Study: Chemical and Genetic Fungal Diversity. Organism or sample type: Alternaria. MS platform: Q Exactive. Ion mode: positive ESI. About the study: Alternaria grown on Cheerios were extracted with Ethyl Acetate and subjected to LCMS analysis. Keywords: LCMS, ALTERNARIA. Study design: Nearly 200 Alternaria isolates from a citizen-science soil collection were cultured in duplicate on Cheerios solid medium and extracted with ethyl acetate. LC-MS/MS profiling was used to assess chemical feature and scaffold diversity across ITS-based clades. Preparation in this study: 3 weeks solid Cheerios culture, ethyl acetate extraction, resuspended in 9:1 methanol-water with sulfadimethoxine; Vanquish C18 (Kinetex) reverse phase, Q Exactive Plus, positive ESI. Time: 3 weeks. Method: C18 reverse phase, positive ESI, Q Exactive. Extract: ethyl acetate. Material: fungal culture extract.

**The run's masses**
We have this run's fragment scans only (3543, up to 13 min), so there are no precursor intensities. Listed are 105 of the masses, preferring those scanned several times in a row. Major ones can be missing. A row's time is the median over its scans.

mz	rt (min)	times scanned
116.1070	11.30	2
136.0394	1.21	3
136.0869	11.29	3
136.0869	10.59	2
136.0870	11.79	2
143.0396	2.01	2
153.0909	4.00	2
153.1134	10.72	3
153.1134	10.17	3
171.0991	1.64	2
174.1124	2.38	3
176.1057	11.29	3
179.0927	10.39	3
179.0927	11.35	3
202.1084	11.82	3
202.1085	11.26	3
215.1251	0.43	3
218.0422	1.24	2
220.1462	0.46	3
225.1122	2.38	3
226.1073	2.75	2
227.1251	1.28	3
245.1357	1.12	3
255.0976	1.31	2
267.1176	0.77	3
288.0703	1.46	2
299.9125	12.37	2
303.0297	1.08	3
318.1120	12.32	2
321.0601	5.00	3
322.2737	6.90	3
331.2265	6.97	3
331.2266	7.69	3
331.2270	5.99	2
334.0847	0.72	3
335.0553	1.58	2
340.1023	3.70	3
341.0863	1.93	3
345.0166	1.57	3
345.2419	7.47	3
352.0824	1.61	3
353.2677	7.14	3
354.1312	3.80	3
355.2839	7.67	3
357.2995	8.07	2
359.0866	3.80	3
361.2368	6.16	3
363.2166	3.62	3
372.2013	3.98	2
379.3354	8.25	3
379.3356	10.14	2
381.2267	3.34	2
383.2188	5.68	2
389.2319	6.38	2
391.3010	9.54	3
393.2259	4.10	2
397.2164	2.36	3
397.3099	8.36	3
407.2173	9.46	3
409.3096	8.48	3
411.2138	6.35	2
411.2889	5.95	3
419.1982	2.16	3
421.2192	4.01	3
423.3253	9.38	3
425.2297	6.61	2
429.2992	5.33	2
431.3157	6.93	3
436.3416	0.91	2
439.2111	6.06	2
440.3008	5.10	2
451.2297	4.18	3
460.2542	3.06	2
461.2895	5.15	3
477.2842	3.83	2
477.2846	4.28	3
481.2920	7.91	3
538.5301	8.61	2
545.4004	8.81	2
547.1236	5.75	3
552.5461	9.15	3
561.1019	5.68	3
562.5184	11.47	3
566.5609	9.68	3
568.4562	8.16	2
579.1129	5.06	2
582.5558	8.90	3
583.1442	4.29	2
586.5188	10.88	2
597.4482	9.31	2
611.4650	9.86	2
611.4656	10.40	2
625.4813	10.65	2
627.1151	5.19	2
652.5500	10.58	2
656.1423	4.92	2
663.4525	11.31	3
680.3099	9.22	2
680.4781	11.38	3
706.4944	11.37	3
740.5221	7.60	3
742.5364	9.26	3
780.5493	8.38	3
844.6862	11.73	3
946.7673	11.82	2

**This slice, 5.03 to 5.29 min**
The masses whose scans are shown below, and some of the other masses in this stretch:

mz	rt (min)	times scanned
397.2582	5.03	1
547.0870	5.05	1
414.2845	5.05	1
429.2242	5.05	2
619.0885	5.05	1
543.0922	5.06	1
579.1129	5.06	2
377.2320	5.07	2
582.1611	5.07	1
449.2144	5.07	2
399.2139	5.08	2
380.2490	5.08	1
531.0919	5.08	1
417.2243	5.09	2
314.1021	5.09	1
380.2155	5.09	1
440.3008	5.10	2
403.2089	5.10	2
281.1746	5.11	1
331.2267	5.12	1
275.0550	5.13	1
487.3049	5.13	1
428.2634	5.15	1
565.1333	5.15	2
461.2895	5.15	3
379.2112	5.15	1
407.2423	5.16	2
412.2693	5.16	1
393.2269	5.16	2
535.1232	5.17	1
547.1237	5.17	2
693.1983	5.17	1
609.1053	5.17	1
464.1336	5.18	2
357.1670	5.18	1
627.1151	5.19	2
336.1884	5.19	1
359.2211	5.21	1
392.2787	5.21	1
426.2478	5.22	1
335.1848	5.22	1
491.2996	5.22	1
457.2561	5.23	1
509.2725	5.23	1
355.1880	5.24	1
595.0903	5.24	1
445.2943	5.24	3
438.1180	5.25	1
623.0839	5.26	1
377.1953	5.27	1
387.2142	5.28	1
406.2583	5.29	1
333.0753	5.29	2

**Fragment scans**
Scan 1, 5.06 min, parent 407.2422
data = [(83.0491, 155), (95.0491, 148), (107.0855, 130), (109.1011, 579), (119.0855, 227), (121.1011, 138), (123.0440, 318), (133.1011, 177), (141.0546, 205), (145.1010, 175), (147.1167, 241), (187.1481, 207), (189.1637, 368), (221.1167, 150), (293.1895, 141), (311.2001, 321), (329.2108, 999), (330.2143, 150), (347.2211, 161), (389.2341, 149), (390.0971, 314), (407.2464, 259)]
C23H35O6+; most likely C23H34O6 as [M+H]+. No structure assigned. Likely class: Prenol lipids.
Fragment ions:
- m/z 407.2464 C23H35O6+ (precursor)
- m/z 347.2211 C21H31O4+ (C2H4O2 lost)
- m/z 329.2108 C21H29O3+ (C2H6O3 lost)
- m/z 311.2001 C21H27O2+
- m/z 293.1895 C21H25O+
- m/z 221.1167 C13H17O3+
- m/z 189.1637 C14H21+
- m/z 187.1481 C14H19+
- m/z 147.1167 C11H15+
- m/z 145.1010 C11H13+
- m/z 141.0546 C7H9O3+
- m/z 133.1011 C10H13+
- m/z 123.0440 C7H7O2+
- m/z 119.0855 C9H11+
- m/z 109.1011 C8H13+
- m/z 107.0855 C8H11+
- m/z 95.0491 C6H7O+
- m/z 83.0491 C5H7O+

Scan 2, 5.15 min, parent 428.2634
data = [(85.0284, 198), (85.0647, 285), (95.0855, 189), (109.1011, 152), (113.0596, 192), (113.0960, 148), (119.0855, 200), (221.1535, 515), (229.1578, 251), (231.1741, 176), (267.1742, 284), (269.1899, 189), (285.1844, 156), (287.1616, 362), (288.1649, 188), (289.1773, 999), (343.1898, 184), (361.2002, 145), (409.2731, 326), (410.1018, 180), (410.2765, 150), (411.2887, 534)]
C22H38NO7+; most likely C22H34O7 as [M+NH4]+. No structure assigned. A better scan would help confirm this.
Fragment ions:
- m/z 361.2002 C21H29O5+
- m/z 343.1898 C21H27O4+
- m/z 285.1844 C19H25O2+
- m/z 269.1899 C19H25O+
- m/z 267.1742 C19H23O+
- m/z 231.1741 C16H23O+
- m/z 229.1578 C16H21O+
- m/z 221.1535 C14H21O2+
- m/z 119.0855 C9H11+
- m/z 113.0960 C7H13O+
- m/z 113.0596 C6H9O2+
- m/z 109.1011 C8H13+
- m/z 95.0855 C7H11+
- m/z 85.0647 C5H9O+
- m/z 85.0284 C4H5O2+

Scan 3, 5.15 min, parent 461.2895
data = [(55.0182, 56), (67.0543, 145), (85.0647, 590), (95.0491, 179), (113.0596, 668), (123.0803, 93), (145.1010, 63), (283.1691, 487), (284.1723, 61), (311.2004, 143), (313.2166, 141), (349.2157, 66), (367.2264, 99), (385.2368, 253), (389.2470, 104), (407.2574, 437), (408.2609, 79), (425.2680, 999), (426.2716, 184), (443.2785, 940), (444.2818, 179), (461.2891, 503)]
The ion is C27H41O6+.
Fragment ions:
- m/z 461.2891 C27H41O6+ (precursor)
- m/z 443.2785 C27H39O5+ (H2O lost)
- m/z 425.2680 C27H37O4+ (2 H2O lost)
- m/z 407.2574 C27H35O3+ (3 H2O lost)
- m/z 389.2470 C27H33O2+
- m/z 385.2368 C24H33O4+ (C3H8O2 lost)
- m/z 367.2264 C24H31O3+
- m/z 349.2157 C24H29O2+
- m/z 313.2166 C21H29O2+
- m/z 311.2004 C21H27O2+
- m/z 283.1691 C19H23O2+
- m/z 145.1010 C11H13+
- m/z 123.0803 C8H11O+
- m/z 113.0596 C6H9O2+
- m/z 95.0491 C6H7O+
- m/z 85.0647 C5H9O+
- m/z 67.0543 C5H7+
- m/z 55.0182 C3H3O+

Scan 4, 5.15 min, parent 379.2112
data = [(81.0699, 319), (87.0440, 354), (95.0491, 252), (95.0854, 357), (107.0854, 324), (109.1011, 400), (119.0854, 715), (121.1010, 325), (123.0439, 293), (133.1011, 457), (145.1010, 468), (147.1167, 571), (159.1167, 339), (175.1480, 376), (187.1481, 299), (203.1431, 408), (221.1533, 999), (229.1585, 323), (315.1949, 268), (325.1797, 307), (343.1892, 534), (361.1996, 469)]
The ion is C21H31O6+.
Chance of each structure for C21H30O6 [M+H]+:
- Tricycloalterfurene F, CC(=CC1CC2(C)OC3=C(CC2O1)C(=O)C(O)CC3)CCCC(C)C(=O)O, p=0.07
- Tricycloalterfurene E, CC(=CC1CC2(C)OC3=C(CC2O1)C(=O)CCC3O)CCCC(C)C(=O)O, p=0.03
- other, p=0.90
Fragment ions:
- m/z 361.1996 C21H29O5+ (H2O lost)
- m/z 343.1892 C21H27O4+ (2 H2O lost)
- m/z 325.1797 C21H25O3+ (3 H2O lost)
- m/z 315.1949 C20H27O3+ (CH2O2 + H2O lost)
- m/z 229.1585 C16H21O+
- m/z 221.1533 C14H21O2+
- m/z 203.1431 C14H19O+
- m/z 187.1481 C14H19+
- m/z 175.1480 C13H19+
- m/z 159.1167 C12H15+
- m/z 147.1167 C11H15+
- m/z 145.1010 C11H13+
- m/z 133.1011 C10H13+
- m/z 123.0439 C7H7O2+
- m/z 119.0854 C9H11+
- m/z 109.1011 C8H13+
- m/z 107.0854 C8H11+
- m/z 95.0854 C7H11+
- m/z 95.0491 C6H7O+
- m/z 87.0440 C4H7O2+
- m/z 81.0699 C6H9+

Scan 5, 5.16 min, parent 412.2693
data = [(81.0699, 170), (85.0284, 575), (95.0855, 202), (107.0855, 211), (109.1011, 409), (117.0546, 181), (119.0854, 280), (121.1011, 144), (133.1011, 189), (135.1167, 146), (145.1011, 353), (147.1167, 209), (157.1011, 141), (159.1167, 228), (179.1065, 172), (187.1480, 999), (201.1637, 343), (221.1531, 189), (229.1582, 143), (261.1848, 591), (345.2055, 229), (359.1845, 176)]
C22H38NO6+; most likely C22H34O6 as [M+NH4]+. No structure assigned.
Fragment ions:
- m/z 345.2055 C21H29O4+
- m/z 261.1848 C17H25O2+
- m/z 221.1531 C14H21O2+
- m/z 201.1637 C15H21+
- m/z 187.1480 C14H19+
- m/z 179.1065 C11H15O2+
- m/z 159.1167 C12H15+
- m/z 157.1011 C12H13+
- m/z 147.1167 C11H15+
- m/z 145.1011 C11H13+
- m/z 135.1167 C10H15+
- m/z 133.1011 C10H13+
- m/z 119.0854 C9H11+
- m/z 117.0546 C5H9O3+
- m/z 109.1011 C8H13+
- m/z 107.0855 C8H11+
- m/z 95.0855 C7H11+
- m/z 85.0284 C4H5O2+
- m/z 81.0699 C6H9+

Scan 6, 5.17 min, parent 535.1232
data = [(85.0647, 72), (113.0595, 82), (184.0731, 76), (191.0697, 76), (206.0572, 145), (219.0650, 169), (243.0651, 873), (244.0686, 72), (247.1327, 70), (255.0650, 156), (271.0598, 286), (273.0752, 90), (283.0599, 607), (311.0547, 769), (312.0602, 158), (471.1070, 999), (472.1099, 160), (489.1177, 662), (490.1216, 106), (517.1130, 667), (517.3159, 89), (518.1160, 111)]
C28H23O11+; most likely C28H22O11 as [M+H]+. No structure assigned.
Chance of each structure for C28H22O11 [M+H]+:
- ustilaginoidin I, Cc1cc(=O)c2c(O)c3c(cc2o1)C(c1c(O)cc(O)c2c(O)c4c(cc12)OC(CO)CC4=O)C(O)=CC3O, p=0.19
- other, p=0.81
Fragment ions:
- m/z 517.1130 C28H21O10+ (H2O lost)
- m/z 489.1177 C27H21O9+ (CH2O2 lost)
- m/z 471.1070 C27H19O8+ (CH2O2 + H2O lost)
- m/z 311.0547 C17H11O6+
- m/z 283.0599 C16H11O5+
- m/z 273.0752 C15H13O5+
- m/z 271.0598 C15H11O5+
- m/z 255.0650 C15H11O4+
- m/z 243.0651 C14H11O4+
- m/z 219.0650 C12H11O4+
- m/z 206.0572 C11H10O4+•
- m/z 191.0697 C11H11O3+
- m/z 113.0595 C6H9O2+
- m/z 85.0647 C5H9O+

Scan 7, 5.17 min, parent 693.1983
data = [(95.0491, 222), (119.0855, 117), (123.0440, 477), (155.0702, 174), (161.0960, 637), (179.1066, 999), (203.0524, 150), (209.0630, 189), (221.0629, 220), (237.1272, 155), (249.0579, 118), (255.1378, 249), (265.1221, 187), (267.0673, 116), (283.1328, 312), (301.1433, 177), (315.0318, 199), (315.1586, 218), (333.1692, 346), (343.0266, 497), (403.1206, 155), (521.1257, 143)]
Formula candidates: C30H38NaO17+ 0.14. Small ions: 155.0702 C8H11O3+, 123.0440 C7H7O2+, 119.0855 C9H11+, 95.0491 C6H7O+.

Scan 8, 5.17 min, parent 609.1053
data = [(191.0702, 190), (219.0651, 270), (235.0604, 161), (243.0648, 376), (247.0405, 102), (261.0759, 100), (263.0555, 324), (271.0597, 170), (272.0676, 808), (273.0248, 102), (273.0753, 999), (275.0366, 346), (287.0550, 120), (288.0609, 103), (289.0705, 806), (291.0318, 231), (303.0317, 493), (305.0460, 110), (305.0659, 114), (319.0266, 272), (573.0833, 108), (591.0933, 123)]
C30H25O12S+; most likely C30H24O12S as [M+H]+. No structure assigned.
Fragment ions:
- m/z 591.0933 C30H23O11S+ (H2O lost)
- m/z 573.0833 C30H21O10S+ (2 H2O lost)
- m/z 319.0266 C15H11O6S+
- m/z 305.0659 C15H13O7+
- m/z 303.0317 C15H11O5S+
- m/z 291.0318 C14H11O5S+
- m/z 289.0705 C15H13O6+
- m/z 288.0609 C19H12OS+•
- m/z 287.0550 C15H11O6+
- m/z 275.0366 C14H11O4S+
- m/z 273.0753 C15H13O5+
- m/z 273.0248 C10H9O9+
- m/z 272.0676 C15H12O5+•
- m/z 271.0597 C15H11O5+
- m/z 263.0555 C13H11O6+
- m/z 261.0759 C14H13O5+
- m/z 243.0648 C14H11O4+
- m/z 235.0604 C12H11O5+
- m/z 219.0651 C12H11O4+
- m/z 191.0702 C11H11O3+

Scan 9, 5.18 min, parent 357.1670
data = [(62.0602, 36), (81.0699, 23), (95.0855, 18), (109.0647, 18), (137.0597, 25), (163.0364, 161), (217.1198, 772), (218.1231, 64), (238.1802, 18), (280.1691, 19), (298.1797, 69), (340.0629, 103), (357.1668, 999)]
C19H26NaO5+; most likely C19H26O5 as [M+Na]+. No structure assigned.
Fragment ions:
- m/z 357.1668 C19H26NaO5+ (precursor)
- m/z 217.1198 C12H18NaO2+
- m/z 163.0364 C7H8NaO3+

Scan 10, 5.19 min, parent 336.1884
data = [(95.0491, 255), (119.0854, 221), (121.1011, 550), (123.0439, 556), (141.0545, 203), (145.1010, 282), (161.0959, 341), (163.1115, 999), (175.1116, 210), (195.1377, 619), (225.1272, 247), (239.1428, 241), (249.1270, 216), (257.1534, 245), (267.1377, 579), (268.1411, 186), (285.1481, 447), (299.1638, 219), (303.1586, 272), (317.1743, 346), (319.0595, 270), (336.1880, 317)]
C19H27O5+; most likely C19H26O5 as [M+H]+. No structure assigned. What was isolated is the M+1 isotope of that ion.

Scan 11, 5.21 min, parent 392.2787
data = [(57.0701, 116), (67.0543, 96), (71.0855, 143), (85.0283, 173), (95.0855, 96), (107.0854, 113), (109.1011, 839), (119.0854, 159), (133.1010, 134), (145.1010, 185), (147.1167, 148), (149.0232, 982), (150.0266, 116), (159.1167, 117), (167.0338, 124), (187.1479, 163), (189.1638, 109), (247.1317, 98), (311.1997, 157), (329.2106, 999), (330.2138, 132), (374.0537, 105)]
C23H38NO4+; most likely C23H34O4 as [M+NH4]+. No structure assigned. Likely class: Prenol lipids.
Fragment ions:
- m/z 329.2106 C21H29O3+
- m/z 311.1997 C21H27O2+
- m/z 189.1638 C14H21+
- m/z 187.1479 C14H19+
- m/z 167.0338 C8H7O4+
- m/z 159.1167 C12H15+
- m/z 149.0232 C8H5O3+
- m/z 147.1167 C11H15+
- m/z 145.1010 C11H13+
- m/z 133.1010 C10H13+
- m/z 119.0854 C9H11+
- m/z 109.1011 C8H13+
- m/z 107.0854 C8H11+
- m/z 95.0855 C7H11+
- m/z 85.0283 C4H5O2+
- m/z 71.0855 C5H11+
- m/z 67.0543 C5H7+
- m/z 57.0701 C4H9+

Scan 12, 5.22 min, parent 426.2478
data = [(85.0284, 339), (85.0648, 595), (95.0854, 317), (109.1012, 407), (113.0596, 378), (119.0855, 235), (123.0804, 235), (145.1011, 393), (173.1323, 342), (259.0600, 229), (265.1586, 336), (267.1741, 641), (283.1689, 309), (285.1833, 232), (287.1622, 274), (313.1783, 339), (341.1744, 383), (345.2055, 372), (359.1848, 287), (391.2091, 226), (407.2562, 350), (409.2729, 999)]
Tentative composition C22H36NO7+. This ion alone may not settle the call.
Fragment ions:
- m/z 359.1848 C21H27O5+
- m/z 345.2055 C21H29O4+
- m/z 341.1744 C21H25O4+
- m/z 283.1689 C19H23O2+
- m/z 267.1741 C19H23O+
- m/z 265.1586 C19H21O+
- m/z 173.1323 C13H17+
- m/z 145.1011 C11H13+
- m/z 123.0804 C8H11O+
- m/z 119.0855 C9H11+
- m/z 113.0596 C6H9O2+
- m/z 109.1012 C8H13+
- m/z 95.0854 C7H11+
- m/z 85.0648 C5H9O+
- m/z 85.0284 C4H5O2+

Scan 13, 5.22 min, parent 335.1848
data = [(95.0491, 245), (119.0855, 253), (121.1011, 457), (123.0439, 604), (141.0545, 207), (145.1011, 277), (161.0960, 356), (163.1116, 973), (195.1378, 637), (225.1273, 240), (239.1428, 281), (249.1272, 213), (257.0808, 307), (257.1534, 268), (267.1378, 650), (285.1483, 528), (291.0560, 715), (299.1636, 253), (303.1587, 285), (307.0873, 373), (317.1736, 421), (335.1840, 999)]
Comes out with scan 9, and the two masses fit one molecule, C19H26O5, as [M+Na]+ there and [M+H]+ here. That would make the ion C19H27O5+.
Chance of each structure for C19H26O5 [M+H]+:
- Methyl nortricycloalternarate, COC(=O)CCC(C)C1=CCC2(C)OC3=C(CC12)C(=O)CCC3O, p=0.17
- COC(=O)CCC(C)C1=CCC2(C)OC3=C(CC12)C(=O)C(O)CC3 (in silico), p=0.03
- other, p=0.80
Fragment ions:
- m/z 335.1840 C19H27O5+ (precursor)
- m/z 317.1736 C19H25O4+ (H2O lost)
- m/z 303.1587 C18H23O4+ (CH4O lost)
- m/z 299.1636 C19H23O3+ (2 H2O lost)
- m/z 285.1483 C18H21O3+
- m/z 267.1378 C18H19O2+
- m/z 257.1534 C17H21O2+ (C2H6O3 lost)
- m/z 249.1272 C18H17O+
- m/z 239.1428 C17H19O+
- m/z 225.1273 C16H17O+
- m/z 195.1378 C12H19O2+
- m/z 163.1116 C11H15O+
- m/z 161.0960 C11H13O+
- m/z 145.1011 C11H13+
- m/z 141.0545 C7H9O3+
- m/z 123.0439 C7H7O2+
- m/z 119.0855 C9H11+
- m/z 95.0491 C6H7O+

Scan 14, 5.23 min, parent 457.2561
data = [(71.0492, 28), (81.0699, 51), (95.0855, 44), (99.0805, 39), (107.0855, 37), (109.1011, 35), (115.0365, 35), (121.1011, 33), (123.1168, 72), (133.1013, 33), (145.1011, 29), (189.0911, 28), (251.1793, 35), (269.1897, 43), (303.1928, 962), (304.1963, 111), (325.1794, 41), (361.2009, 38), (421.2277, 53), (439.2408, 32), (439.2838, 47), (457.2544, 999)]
Small ions: 123.1168 C9H15+, 81.0699 C6H9+.

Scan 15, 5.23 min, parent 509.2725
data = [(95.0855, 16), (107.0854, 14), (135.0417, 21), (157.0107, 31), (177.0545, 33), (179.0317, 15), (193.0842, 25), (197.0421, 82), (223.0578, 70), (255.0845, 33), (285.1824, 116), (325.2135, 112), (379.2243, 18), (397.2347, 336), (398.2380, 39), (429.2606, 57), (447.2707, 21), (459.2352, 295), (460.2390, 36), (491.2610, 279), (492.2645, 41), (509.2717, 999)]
C25H42NaO9+; most likely C25H42O9 as [M+Na]+. No structure assigned.
Fragment ions:
- m/z 509.2717 C25H42NaO9+ (precursor)
- m/z 491.2610 C25H40NaO8+ (H2O lost)
- m/z 447.2707 C24H40NaO6+ (CH2O3 lost)
- m/z 429.2606 C24H38NaO5+ (CH4O4 lost)
- m/z 325.2135 C20H30NaO2+
- m/z 285.1824 C17H26NaO2+
- m/z 255.0845 C10H16NaO6+
- m/z 223.0578 C9H12NaO5+
- m/z 197.0421 C7H10NaO5+
- m/z 193.0842 C9H14NaO3+
- m/z 179.0317 C7H8NaO4+
- m/z 177.0545 C10H9O3+
- m/z 157.0107 C4H6NaO5+
- m/z 135.0417 C6H8NaO2+
- m/z 107.0854 C8H11+
- m/z 95.0855 C7H11+

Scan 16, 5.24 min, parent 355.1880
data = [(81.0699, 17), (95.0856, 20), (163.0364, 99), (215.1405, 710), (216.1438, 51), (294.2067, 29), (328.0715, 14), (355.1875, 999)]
C20H28NaO4+; most likely C20H28O4 as [M+Na]+. No structure assigned.
Fragment ions:
- m/z 355.1875 C20H28NaO4+ (precursor)
- m/z 215.1405 C13H20NaO+
- m/z 163.0364 C7H8NaO3+

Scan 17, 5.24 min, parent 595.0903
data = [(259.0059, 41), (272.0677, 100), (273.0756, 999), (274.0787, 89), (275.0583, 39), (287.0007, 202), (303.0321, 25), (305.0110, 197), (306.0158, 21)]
Tentative composition C29H23O12S+.
Fragment ions:
- m/z 305.0110 C14H9O6S+
- m/z 273.0756 C15H13O5+
- m/z 272.0677 C15H12O5+•
- m/z 259.0059 C13H7O4S+

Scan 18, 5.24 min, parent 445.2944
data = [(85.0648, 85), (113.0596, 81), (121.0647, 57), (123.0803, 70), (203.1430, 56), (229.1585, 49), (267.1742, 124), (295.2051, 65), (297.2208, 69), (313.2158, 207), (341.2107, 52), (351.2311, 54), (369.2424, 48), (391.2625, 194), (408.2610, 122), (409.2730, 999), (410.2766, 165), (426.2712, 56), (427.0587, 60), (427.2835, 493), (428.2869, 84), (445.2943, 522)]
The ion is C27H41O5+.
Fragment ions:
- m/z 445.2943 C27H41O5+ (precursor)
- m/z 427.2835 C27H39O4+ (H2O lost)
- m/z 409.2730 C27H37O3+ (2 H2O lost)
- m/z 391.2625 C27H35O2+ (3 H2O lost)
- m/z 369.2424 C24H33O3+ (C3H8O2 lost)
- m/z 351.2311 C24H31O2+
- m/z 341.2107 C22H29O3+
- m/z 313.2158 C21H29O2+
- m/z 297.2208 C21H29O+
- m/z 295.2051 C21H27O+
- m/z 267.1742 C19H23O+
- m/z 229.1585 C16H21O+
- m/z 203.1430 C14H19O+
- m/z 123.0803 C8H11O+
- m/z 121.0647 C8H9O+
- m/z 113.0596 C6H9O2+
- m/z 85.0648 C5H9O+

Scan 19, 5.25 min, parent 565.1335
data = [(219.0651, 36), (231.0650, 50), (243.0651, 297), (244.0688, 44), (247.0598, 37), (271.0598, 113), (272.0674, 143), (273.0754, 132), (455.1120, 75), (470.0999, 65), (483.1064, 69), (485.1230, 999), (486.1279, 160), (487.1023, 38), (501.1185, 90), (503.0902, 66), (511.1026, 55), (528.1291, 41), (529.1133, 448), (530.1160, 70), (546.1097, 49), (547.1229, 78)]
C29H25O12+; most likely C29H24O12 as [M+H]+. No structure assigned.
Chance of each structure for C29H24O12 [M+H]+:
- COc1cc(O)c(C(=O)O)c(-c2c(C)cc(O)c(O)c2-c2c(O)c(O)cc(C)c2-c2cc(O)cc(O)c2C(=O)O)c1 (in silico), p=0.13
- other, p=0.87
Fragment ions:
- m/z 547.1229 C29H23O11+ (H2O lost)
- m/z 529.1133 C29H21O10+ (2 H2O lost)
- m/z 511.1026 C29H19O9+ (3 H2O lost)
- m/z 501.1185 C28H21O9+ (CH2O2 + H2O lost)
- m/z 485.1230 C28H21O8+ (CH4O4 lost)
- m/z 483.1064 C28H19O8+
- m/z 455.1120 C27H19O7+
- m/z 273.0754 C15H13O5+
- m/z 272.0674 C15H12O5+•
- m/z 271.0598 C15H11O5+
- m/z 243.0651 C14H11O4+
- m/z 231.0650 C13H11O4+

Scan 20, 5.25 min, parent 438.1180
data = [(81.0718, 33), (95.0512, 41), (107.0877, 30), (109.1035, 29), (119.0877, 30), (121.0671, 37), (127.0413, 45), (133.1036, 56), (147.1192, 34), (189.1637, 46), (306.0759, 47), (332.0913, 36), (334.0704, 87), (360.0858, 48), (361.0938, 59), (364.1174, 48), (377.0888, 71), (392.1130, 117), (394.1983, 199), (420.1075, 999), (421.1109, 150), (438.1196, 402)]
C23H20NO8+; most likely C23H19NO8 as [M+H]+. No structure assigned.
Fragment ions:
- m/z 438.1196 C23H20NO8+ (precursor)
- m/z 420.1075 C23H18NO7+ (H2O lost)
- m/z 392.1130 C22H18NO6+ (CH2O2 lost)
- m/z 364.1174 C21H18NO5+ (C2H2O3 lost)
- m/z 360.0858 C21H14NO5+ (C2H6O3 lost)
- m/z 334.0704 C19H12NO5+
- m/z 306.0759 C18H12NO4+

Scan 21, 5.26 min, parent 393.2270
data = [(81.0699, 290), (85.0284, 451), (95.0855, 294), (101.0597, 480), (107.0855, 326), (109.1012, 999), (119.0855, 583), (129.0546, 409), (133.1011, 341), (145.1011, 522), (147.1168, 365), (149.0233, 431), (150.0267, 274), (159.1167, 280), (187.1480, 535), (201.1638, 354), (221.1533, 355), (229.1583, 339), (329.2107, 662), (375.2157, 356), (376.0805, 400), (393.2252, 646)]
The ion is C22H33O6+.
Fragment ions:
- m/z 393.2252 C22H33O6+ (precursor)
- m/z 375.2157 C22H31O5+ (H2O lost)
- m/z 329.2107 C21H29O3+ (CH2O2 + H2O lost)
- m/z 229.1583 C16H21O+
- m/z 221.1533 C14H21O2+
- m/z 201.1638 C15H21+
- m/z 187.1480 C14H19+
- m/z 159.1167 C12H15+
- m/z 149.0233 C8H5O3+
- m/z 147.1168 C11H15+
- m/z 145.1011 C11H13+
- m/z 133.1011 C10H13+
- m/z 129.0546 C6H9O3+
- m/z 119.0855 C9H11+
- m/z 109.1012 C8H13+
- m/z 107.0855 C8H11+
- m/z 101.0597 C5H9O2+
- m/z 95.0855 C7H11+
- m/z 85.0284 C4H5O2+
- m/z 81.0699 C6H9+

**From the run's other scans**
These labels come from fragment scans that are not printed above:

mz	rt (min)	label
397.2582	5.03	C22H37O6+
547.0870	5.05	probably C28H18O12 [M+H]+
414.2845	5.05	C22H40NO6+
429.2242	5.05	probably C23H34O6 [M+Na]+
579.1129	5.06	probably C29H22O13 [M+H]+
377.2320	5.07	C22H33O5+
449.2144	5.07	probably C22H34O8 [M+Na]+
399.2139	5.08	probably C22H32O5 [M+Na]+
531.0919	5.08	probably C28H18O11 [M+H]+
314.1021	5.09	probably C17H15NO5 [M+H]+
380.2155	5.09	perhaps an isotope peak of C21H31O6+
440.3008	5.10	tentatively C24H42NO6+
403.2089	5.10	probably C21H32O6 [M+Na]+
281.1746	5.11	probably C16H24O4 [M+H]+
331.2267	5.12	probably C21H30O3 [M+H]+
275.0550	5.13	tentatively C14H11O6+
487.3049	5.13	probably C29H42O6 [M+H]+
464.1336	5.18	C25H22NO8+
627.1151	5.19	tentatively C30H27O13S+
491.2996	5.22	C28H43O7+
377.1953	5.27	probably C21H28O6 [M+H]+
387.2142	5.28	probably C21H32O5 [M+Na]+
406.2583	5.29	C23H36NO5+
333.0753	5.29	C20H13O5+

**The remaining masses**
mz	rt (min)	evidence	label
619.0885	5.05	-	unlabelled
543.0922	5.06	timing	probably [M+H-2H2O]+ of the molecule that gives 579.1129 (C29H22O13)
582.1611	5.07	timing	probably [M+NH4]+ of the molecule that gives 565.1333 (C29H24O12)
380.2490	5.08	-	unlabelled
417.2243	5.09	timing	probably [M+Na]+ of the molecule that gives 412.2693 (C22H34O6)
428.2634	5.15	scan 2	probably C22H34O7 [M+NH4]+
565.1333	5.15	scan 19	probably C29H24O12 [M+H]+
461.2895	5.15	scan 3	C27H41O6+
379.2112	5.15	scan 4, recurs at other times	C21H31O6+ (perhaps background, or a peak's tail)
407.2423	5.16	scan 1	probably C23H34O6 [M+H]+
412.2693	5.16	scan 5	probably C22H34O6 [M+NH4]+
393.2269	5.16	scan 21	C22H33O6+
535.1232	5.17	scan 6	probably C28H22O11 [M+H]+
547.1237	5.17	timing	probably [M+H-H2O]+ of the molecule that gives 565.1333 (C29H24O12)
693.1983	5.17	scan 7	unlabelled
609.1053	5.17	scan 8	probably C30H24O12S [M+H]+
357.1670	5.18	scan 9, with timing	probably [M+Na]+ of the molecule that gives 335.1848 (C19H26O5)
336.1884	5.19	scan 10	perhaps an isotope peak of C19H27O5+
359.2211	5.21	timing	probably [M+H-2H2O]+ of the molecule that gives 412.2693 (C22H34O6)
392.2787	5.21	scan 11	probably C23H34O4 [M+NH4]+
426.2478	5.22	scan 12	tentatively C22H36NO7+
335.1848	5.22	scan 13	probably C19H26O5 [M+H]+
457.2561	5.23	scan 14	unlabelled
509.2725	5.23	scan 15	probably C25H42O9 [M+Na]+
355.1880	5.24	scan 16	probably C20H28O4 [M+Na]+
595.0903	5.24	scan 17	tentatively C29H23O12S+
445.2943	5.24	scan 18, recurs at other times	C27H41O5+ (perhaps background, or a peak's tail)
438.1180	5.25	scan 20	probably C23H19NO8 [M+H]+
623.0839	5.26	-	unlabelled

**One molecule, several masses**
- At 5.06 min, 2 masses probably come from one molecule, C29H22O13: 579.1129 [M+H]+ and 543.0922 [M+H-2H2O]+.
- At 5.15 min, 3 masses probably come from one molecule, C29H24O12: 565.1333 [M+H]+, 582.1611 [M+NH4]+ and 547.1237 [M+H-H2O]+.
- At 5.16 min, 3 masses probably come from one molecule, C22H34O6: 412.2693 [M+NH4]+, 417.2243 [M+Na]+ and 359.2211 [M+H-2H2O]+.
- At 5.22 min, 2 masses probably come from one molecule, C19H26O5: 335.1848 [M+H]+ and 357.1670 [M+Na]+.